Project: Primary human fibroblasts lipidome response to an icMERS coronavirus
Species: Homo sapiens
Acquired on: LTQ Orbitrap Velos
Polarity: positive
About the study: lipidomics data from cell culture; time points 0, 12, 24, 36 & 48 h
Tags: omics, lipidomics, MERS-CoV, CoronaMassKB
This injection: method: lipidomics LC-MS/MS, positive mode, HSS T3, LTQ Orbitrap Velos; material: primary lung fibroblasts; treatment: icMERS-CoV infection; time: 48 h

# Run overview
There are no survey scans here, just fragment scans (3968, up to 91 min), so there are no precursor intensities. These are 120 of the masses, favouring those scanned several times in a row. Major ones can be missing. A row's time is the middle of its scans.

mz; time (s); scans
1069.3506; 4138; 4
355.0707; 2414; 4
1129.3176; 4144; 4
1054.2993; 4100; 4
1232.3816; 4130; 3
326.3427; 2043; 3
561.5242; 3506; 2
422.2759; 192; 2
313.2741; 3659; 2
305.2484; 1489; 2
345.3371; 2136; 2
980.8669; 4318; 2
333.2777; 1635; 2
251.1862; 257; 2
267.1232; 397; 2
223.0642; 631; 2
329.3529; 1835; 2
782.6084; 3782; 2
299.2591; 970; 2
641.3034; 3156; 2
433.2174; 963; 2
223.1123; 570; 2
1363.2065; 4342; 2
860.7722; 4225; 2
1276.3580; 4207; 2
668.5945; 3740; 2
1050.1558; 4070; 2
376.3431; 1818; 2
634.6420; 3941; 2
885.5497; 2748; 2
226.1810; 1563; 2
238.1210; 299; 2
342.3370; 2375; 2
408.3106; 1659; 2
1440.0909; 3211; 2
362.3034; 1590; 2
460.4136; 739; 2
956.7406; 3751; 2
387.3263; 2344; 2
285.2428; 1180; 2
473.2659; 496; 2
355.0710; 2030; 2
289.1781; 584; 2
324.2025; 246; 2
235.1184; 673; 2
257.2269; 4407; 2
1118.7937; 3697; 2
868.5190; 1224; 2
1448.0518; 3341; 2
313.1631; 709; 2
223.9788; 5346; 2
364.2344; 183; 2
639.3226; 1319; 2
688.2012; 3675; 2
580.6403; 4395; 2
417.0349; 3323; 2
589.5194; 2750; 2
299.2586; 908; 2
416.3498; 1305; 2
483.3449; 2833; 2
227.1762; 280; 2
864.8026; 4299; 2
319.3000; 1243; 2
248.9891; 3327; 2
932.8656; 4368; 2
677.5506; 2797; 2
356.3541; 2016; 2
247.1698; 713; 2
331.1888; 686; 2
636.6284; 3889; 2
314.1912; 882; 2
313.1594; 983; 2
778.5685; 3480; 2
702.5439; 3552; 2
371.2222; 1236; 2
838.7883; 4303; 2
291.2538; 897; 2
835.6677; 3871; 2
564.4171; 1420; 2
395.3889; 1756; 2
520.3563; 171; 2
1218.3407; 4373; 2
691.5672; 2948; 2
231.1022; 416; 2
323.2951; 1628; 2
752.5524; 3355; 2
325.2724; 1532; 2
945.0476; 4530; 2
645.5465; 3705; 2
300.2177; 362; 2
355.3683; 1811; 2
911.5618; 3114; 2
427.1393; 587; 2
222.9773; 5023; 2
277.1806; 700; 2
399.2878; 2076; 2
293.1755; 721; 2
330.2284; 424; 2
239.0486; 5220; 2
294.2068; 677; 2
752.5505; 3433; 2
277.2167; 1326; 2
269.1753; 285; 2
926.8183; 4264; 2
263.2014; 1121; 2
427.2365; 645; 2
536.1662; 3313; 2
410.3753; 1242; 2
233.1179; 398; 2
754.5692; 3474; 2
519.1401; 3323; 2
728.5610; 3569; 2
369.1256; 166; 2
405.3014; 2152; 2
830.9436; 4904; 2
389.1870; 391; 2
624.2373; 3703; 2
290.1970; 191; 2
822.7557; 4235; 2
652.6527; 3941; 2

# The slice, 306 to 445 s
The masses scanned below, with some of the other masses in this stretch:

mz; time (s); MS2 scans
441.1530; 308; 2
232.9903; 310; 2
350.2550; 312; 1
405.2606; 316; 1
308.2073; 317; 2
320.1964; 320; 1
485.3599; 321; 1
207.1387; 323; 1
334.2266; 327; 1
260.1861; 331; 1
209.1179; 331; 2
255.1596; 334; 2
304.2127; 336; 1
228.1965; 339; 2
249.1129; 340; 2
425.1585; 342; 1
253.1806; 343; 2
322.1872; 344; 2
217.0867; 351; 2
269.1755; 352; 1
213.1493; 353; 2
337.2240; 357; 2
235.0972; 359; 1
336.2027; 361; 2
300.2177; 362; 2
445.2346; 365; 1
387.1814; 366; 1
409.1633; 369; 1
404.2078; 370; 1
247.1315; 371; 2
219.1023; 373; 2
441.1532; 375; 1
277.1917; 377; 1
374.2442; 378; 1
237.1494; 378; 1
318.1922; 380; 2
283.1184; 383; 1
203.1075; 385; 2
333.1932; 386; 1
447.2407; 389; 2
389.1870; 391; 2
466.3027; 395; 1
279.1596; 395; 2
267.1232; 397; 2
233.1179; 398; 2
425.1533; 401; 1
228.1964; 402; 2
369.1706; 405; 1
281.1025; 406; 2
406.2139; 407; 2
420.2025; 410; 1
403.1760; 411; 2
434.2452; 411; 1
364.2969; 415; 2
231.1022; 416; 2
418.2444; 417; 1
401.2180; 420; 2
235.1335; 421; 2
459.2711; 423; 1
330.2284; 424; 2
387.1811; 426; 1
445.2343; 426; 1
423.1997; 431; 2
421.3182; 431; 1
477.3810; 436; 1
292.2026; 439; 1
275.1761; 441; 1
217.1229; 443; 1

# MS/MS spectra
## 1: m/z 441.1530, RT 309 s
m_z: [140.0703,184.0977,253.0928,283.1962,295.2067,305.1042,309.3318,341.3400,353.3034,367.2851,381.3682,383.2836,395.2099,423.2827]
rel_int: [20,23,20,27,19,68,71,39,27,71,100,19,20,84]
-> Best ion formula, uncertain: C22H26NaO8+. Much of the strong signal is not assigned to this ion.

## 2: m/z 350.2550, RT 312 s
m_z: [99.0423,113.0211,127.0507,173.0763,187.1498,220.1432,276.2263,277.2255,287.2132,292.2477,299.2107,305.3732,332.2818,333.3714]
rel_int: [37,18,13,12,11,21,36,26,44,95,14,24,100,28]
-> By mass alone: 127.0507 C5H7N2O2+. No confident formula. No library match.

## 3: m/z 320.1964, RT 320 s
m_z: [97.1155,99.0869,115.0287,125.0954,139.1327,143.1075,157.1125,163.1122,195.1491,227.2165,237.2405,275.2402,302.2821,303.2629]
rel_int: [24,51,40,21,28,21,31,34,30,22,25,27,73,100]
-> By mass alone: 163.1122 C11H15O+, 143.1075 C8H15O2+. No confident formula. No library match.

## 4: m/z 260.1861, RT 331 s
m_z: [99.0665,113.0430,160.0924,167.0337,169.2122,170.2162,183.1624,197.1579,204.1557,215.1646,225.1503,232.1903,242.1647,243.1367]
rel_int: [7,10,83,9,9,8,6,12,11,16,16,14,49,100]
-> Ion formula C13H26NO4+; adduct and structure open. This scan alone may not settle the call. Much of the strong signal is not assigned to this ion.

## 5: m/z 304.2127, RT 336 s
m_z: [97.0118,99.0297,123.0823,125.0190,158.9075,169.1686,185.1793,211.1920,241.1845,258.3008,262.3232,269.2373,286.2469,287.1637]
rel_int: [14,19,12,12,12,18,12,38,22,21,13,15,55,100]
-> Best ion formula, uncertain: C15H30NO5+. Another ion of the same compound would help confirm this. Much of the strong signal is not assigned to this ion.

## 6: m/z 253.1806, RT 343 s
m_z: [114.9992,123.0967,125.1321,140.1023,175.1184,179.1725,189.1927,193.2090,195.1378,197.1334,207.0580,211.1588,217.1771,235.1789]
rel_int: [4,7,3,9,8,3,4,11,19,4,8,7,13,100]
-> Ion formula C15H25O3+; adduct and structure open. This scan alone may not settle the call. Much of the strong signal is not assigned to this ion.

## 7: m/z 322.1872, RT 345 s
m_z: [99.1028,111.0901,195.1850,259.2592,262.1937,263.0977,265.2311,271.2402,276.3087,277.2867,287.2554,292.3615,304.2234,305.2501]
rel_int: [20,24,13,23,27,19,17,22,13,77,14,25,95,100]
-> No confident formula. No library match.

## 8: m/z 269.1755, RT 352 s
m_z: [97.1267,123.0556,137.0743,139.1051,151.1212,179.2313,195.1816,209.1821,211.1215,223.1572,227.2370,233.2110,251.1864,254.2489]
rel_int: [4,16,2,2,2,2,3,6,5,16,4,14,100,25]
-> Best ion formula, uncertain: C15H25O4+. This scan alone may not settle the call. Much of the strong signal is not assigned to this ion.

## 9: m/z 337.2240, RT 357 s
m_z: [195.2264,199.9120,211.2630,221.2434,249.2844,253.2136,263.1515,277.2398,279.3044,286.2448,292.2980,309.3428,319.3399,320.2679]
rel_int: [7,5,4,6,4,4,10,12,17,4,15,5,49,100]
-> Best ion formula, uncertain: C17H29N4O3+. This scan alone may not settle the call. Much of the strong signal is not assigned to this ion.

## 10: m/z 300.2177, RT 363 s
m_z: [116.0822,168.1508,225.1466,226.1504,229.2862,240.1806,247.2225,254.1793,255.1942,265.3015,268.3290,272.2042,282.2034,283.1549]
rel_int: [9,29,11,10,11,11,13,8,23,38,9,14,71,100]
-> Best ion formula, uncertain: C16H30NO4+. Much of the strong signal is not assigned to this ion.

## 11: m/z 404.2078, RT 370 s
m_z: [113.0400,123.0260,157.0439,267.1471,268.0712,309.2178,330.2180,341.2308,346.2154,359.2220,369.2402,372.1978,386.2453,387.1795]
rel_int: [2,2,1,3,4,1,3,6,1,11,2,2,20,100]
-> Best ion formula, uncertain: C22H30NO6+.
Peak formulas, by exact mass: 387.1795: C22H27O6+ loss of NH3
Candidates for C22H26O6 [M+NH4]+, with the chance of each: Schisanhenol B, COc1cc2c(c(O)c1OC)-c1c(cc3c(c1OC)OCO3)CC(C)C(C)C2 (16%); (+)Gomisin-M2, COc1cc2c(c(OC)c1OC)-c1c(cc3c(c1O)OCO3)CC(C)C(C)C2 (6%); not listed (78%)

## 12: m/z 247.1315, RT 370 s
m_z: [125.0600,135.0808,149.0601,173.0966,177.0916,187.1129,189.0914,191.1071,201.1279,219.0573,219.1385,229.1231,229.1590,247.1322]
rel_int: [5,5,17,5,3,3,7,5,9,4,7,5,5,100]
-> Best ion formula, uncertain: C15H19O3+.
Peak formulas, by exact mass: 125.0600: C7H9O2+; 135.0808: C9H11O+; 149.0601: C9H9O2+ loss of C6H10O; 173.0966: C12H13O+ loss of C3H6O2; 177.0916: C11H13O2+ loss of C4H6O; 187.1129: C13H15O+ loss of C2H4O2; 189.0914: C12H13O2+ loss of C3H6O; 191.1071: C12H15O2+ loss of C3H4O; 201.1279: C14H17O+ loss of CH2O2; 219.1385: C14H19O2+ loss of CO; 229.1231: C15H17O2+ loss of H2O; 247.1322: C15H19O3+ precursor

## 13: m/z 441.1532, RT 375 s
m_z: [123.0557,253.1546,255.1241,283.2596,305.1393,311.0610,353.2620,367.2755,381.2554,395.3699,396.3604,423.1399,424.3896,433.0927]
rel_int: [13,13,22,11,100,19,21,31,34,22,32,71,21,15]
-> Best ion formula, uncertain: C22H26NaO8+.

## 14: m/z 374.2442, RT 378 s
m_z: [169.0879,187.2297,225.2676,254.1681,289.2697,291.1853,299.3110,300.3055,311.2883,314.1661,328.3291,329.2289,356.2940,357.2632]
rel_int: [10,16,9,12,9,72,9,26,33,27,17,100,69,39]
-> Best ion formula, uncertain: C21H32N3O3+. This scan alone may not settle the call. Much of the strong signal is not assigned to this ion.

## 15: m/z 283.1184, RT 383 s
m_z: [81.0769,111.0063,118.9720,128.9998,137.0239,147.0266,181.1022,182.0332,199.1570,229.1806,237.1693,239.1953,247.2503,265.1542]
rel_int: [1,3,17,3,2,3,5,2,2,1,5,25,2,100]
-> Best ion formula, uncertain: C14H19O6+. This scan alone may not settle the call. Much of the strong signal is not assigned to this ion.

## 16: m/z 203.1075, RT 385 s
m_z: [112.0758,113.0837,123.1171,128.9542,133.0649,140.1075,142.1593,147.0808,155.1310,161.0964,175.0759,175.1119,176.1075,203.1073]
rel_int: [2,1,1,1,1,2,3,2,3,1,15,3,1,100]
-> Best ion formula, uncertain: C13H15O2+. This spectrum alone may not be enough to confirm it.
Peak formulas, by exact mass: 133.0649: C9H9O+ loss of C4H6O; 147.0808: C10H11O+ loss of C3H4O; 161.0964: C11H13O+ loss of C2H2O; 175.0759: C11H11O2+ loss of C2H4; 175.1119: C12H15O+ loss of CO; 203.1073: C13H15O2+ precursor

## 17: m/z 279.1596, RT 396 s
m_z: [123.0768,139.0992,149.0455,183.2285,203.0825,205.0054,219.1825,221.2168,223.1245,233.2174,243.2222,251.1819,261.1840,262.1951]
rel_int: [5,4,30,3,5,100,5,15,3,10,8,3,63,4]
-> Ion formula C16H23O4+; adduct and structure open. This scan alone may not settle the call. Much of the strong signal is not assigned to this ion.

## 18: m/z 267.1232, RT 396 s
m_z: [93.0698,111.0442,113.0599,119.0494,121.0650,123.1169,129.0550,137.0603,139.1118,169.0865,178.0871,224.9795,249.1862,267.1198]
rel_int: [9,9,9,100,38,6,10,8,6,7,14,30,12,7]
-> Best ion formula, uncertain: C14H19O5+.
Peak formulas, by exact mass: 93.0698: C7H9+; 111.0442: C6H7O2+; 113.0599: C6H9O2+; 119.0494: C8H7O+; 121.0650: C8H9O+; 123.1169: C9H15+; 129.0550: C6H9O3+; 137.0603: C8H9O2+; 139.1118: C9H15O+; 169.0865: C9H13O3+ loss of C5H6O2

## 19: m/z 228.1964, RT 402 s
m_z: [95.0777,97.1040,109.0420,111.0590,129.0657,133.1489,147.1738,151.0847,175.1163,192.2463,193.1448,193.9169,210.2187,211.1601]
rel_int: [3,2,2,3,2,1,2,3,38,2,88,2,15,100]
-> Ion formula C13H26NO2+; adduct and structure open. This scan alone may not settle the call. Much of the strong signal is not assigned to this ion.

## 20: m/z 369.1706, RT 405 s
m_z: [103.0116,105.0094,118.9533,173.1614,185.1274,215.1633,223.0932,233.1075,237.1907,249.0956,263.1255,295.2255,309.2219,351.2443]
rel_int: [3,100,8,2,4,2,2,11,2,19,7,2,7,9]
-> Best ion formula, uncertain: C22H25O5+. Another ion of the same compound would help confirm this. Much of the strong signal is not assigned to this ion.

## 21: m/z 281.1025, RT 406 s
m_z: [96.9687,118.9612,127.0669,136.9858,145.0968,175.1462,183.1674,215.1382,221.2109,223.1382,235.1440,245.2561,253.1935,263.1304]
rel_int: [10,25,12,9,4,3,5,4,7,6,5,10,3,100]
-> Ion formula C14H17O6+; adduct and structure open. This scan alone may not settle the call. Much of the strong signal is not assigned to this ion.

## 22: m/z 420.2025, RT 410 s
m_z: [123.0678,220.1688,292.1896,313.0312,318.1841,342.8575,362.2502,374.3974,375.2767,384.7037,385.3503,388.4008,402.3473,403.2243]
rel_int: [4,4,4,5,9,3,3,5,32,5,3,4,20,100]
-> Best ion formula, uncertain: C22H30NO7+. Another ion of the same compound would help confirm this. Much of the strong signal is not assigned to this ion.

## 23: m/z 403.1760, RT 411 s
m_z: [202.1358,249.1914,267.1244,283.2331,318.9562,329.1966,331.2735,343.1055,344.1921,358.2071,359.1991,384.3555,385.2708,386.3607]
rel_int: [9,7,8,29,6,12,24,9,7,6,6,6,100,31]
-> Best ion formula, uncertain: C22H27O7+. Much of the strong signal is not assigned to this ion.

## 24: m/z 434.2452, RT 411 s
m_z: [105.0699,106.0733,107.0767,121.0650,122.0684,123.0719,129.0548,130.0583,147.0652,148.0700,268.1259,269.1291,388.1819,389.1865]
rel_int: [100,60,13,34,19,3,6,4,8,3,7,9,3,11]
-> Losses from the precursor: C2H7N to 389.1865. By mass alone: 129.0548 C6H9O3+, 121.0650 C8H9O+, 105.0699 C8H9+. No confident formula. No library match.

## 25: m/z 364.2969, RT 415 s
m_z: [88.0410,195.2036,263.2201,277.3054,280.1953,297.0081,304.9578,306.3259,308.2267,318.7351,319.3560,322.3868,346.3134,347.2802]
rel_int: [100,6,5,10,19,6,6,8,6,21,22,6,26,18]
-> Best ion formula, uncertain: C21H38N3O2+. This scan alone may not settle the call. Much of the strong signal is not assigned to this ion.

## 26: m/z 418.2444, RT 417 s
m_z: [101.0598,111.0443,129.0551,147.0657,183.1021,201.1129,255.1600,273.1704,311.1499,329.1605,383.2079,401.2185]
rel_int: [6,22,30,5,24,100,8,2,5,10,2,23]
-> Tentative: (AA-BD)2 cylic (C20H32O8, [M+NH4]+), O=C1CCCCC(=O)OCCCCOC(=O)CCCCC(=O)OCCCCO1, or a close isomer.
Peak formulas, by exact mass: 101.0598: C5H9O2+; 111.0443: C6H7O2+; 129.0551: C6H9O3+; 147.0657: C6H11O4+; 183.1021: C10H15O3+; 201.1129: C10H17O4+; 255.1600: C14H23O4+; 401.2185: C20H33O8+ loss of NH3

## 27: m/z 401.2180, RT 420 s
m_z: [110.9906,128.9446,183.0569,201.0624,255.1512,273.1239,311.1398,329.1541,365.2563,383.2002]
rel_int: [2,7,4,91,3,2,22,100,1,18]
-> Comes out with scan 26, and the two masses fit one molecule, C20H32O8, as [M+NH4]+ there and [M+H]+ here. The ion is then C20H33O8+.

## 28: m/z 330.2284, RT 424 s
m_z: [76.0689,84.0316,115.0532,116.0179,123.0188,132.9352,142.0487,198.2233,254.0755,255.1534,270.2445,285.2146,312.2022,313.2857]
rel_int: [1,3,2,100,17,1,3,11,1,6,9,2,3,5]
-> Ion formula C17H32NO5+; adduct and structure open. This scan alone may not settle the call. Much of the strong signal is not assigned to this ion.

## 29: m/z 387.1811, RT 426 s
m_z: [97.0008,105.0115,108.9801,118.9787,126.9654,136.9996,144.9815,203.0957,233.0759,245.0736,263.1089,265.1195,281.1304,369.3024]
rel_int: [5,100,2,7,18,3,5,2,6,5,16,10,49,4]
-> Best ion formula, uncertain: C22H27O6+. Another ion of the same compound would help confirm this. Much of the strong signal is not assigned to this ion.

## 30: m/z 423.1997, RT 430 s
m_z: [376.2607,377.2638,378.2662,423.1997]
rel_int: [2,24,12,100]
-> Ion formula C20H32NaO8+; adduct and structure open. Another ion of the same compound would help confirm this.

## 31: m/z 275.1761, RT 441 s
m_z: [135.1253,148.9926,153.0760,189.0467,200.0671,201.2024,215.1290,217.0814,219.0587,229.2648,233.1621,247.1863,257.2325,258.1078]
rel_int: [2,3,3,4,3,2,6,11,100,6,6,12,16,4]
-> Best ion formula, uncertain: C16H23N2O2+. This scan alone may not settle the call. Much of the strong signal is not assigned to this ion.

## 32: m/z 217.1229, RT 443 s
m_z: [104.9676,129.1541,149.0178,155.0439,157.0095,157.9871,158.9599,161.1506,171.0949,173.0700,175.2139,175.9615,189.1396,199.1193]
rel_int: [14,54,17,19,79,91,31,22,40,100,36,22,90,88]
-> Ion formula C14H17O2+; adduct and structure open. This scan alone may not settle the call. Much of the strong signal is not assigned to this ion.

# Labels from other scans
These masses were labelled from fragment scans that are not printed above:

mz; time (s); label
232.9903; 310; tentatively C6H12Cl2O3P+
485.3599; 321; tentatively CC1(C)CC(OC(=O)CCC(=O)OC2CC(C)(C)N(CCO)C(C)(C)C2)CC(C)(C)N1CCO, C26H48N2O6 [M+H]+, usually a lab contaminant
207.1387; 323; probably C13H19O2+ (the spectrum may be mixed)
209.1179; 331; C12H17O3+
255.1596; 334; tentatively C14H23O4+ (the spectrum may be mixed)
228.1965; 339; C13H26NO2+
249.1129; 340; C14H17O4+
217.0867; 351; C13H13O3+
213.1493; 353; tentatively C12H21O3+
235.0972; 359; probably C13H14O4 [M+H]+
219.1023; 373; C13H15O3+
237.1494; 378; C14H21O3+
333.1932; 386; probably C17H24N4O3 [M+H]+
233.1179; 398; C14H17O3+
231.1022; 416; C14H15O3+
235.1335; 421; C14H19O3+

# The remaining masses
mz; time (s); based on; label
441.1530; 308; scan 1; tentatively C22H26NaO8+ (the spectrum may be mixed)
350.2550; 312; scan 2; unknown
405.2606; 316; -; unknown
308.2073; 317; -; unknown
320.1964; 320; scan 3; unknown
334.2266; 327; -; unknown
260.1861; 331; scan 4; probably C13H26NO4+ (the spectrum may be mixed)
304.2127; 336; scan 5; tentatively C15H30NO5+ (the spectrum may be mixed)
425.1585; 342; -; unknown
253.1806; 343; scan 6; probably C15H25O3+ (the spectrum may be mixed)
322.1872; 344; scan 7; unknown
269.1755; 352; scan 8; tentatively C15H25O4+ (the spectrum may be mixed)
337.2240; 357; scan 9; tentatively C17H29N4O3+ (the spectrum may be mixed)
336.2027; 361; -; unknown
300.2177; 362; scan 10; tentatively C16H30NO4+ (the spectrum may be mixed)
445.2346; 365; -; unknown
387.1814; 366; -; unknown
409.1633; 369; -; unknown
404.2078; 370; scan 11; tentatively C22H30NO6+
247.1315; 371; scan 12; tentatively C15H19O3+
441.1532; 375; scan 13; tentatively C22H26NaO8+
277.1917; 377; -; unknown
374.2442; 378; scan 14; tentatively C21H32N3O3+ (the spectrum may be mixed)
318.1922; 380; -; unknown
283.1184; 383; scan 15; tentatively C14H19O6+ (the spectrum may be mixed)
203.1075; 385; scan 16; tentatively C13H15O2+
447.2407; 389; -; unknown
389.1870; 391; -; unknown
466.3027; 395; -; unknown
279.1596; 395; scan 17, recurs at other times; probably C16H23O4+ (the spectrum may be mixed) (perhaps background, or a peak's tail)
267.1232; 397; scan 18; tentatively C14H19O5+
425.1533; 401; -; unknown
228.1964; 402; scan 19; probably C13H26NO2+ (the spectrum may be mixed)
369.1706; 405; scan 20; tentatively C22H25O5+ (the spectrum may be mixed)
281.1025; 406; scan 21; probably C14H17O6+ (the spectrum may be mixed)
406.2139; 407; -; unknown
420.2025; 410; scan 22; tentatively C22H30NO7+ (the spectrum may be mixed)
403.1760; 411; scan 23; tentatively C22H27O7+ (the spectrum may be mixed)
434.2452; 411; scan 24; unknown
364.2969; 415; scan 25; tentatively C21H38N3O2+ (the spectrum may be mixed)
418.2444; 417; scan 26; tentatively (AA-BD)2 cylic or an isomer, C20H32O8 [M+NH4]+, usually a lab contaminant
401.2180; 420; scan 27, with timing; probably [M+H]+ of the molecule that gives 418.2444 (tentatively (AA-BD)2 cylic or an isomer), usually a lab contaminant
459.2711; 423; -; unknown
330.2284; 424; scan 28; probably C17H32NO5+ (the spectrum may be mixed)
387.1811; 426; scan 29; tentatively C22H27O6+ (the spectrum may be mixed)
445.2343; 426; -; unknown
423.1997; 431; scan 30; probably C20H32NaO8+
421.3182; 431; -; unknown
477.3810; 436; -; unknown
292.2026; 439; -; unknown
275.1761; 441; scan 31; tentatively C16H23N2O2+ (the spectrum may be mixed)
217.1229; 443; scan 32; probably C14H17O2+ (the spectrum may be mixed)

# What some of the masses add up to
- At 417 s, 2 masses probably come from one molecule, tentatively (AA-BD)2 cylic or an isomer (C20H32O8), usually a lab contaminant: 418.2444 [M+NH4]+ and 401.2180 [M+H]+.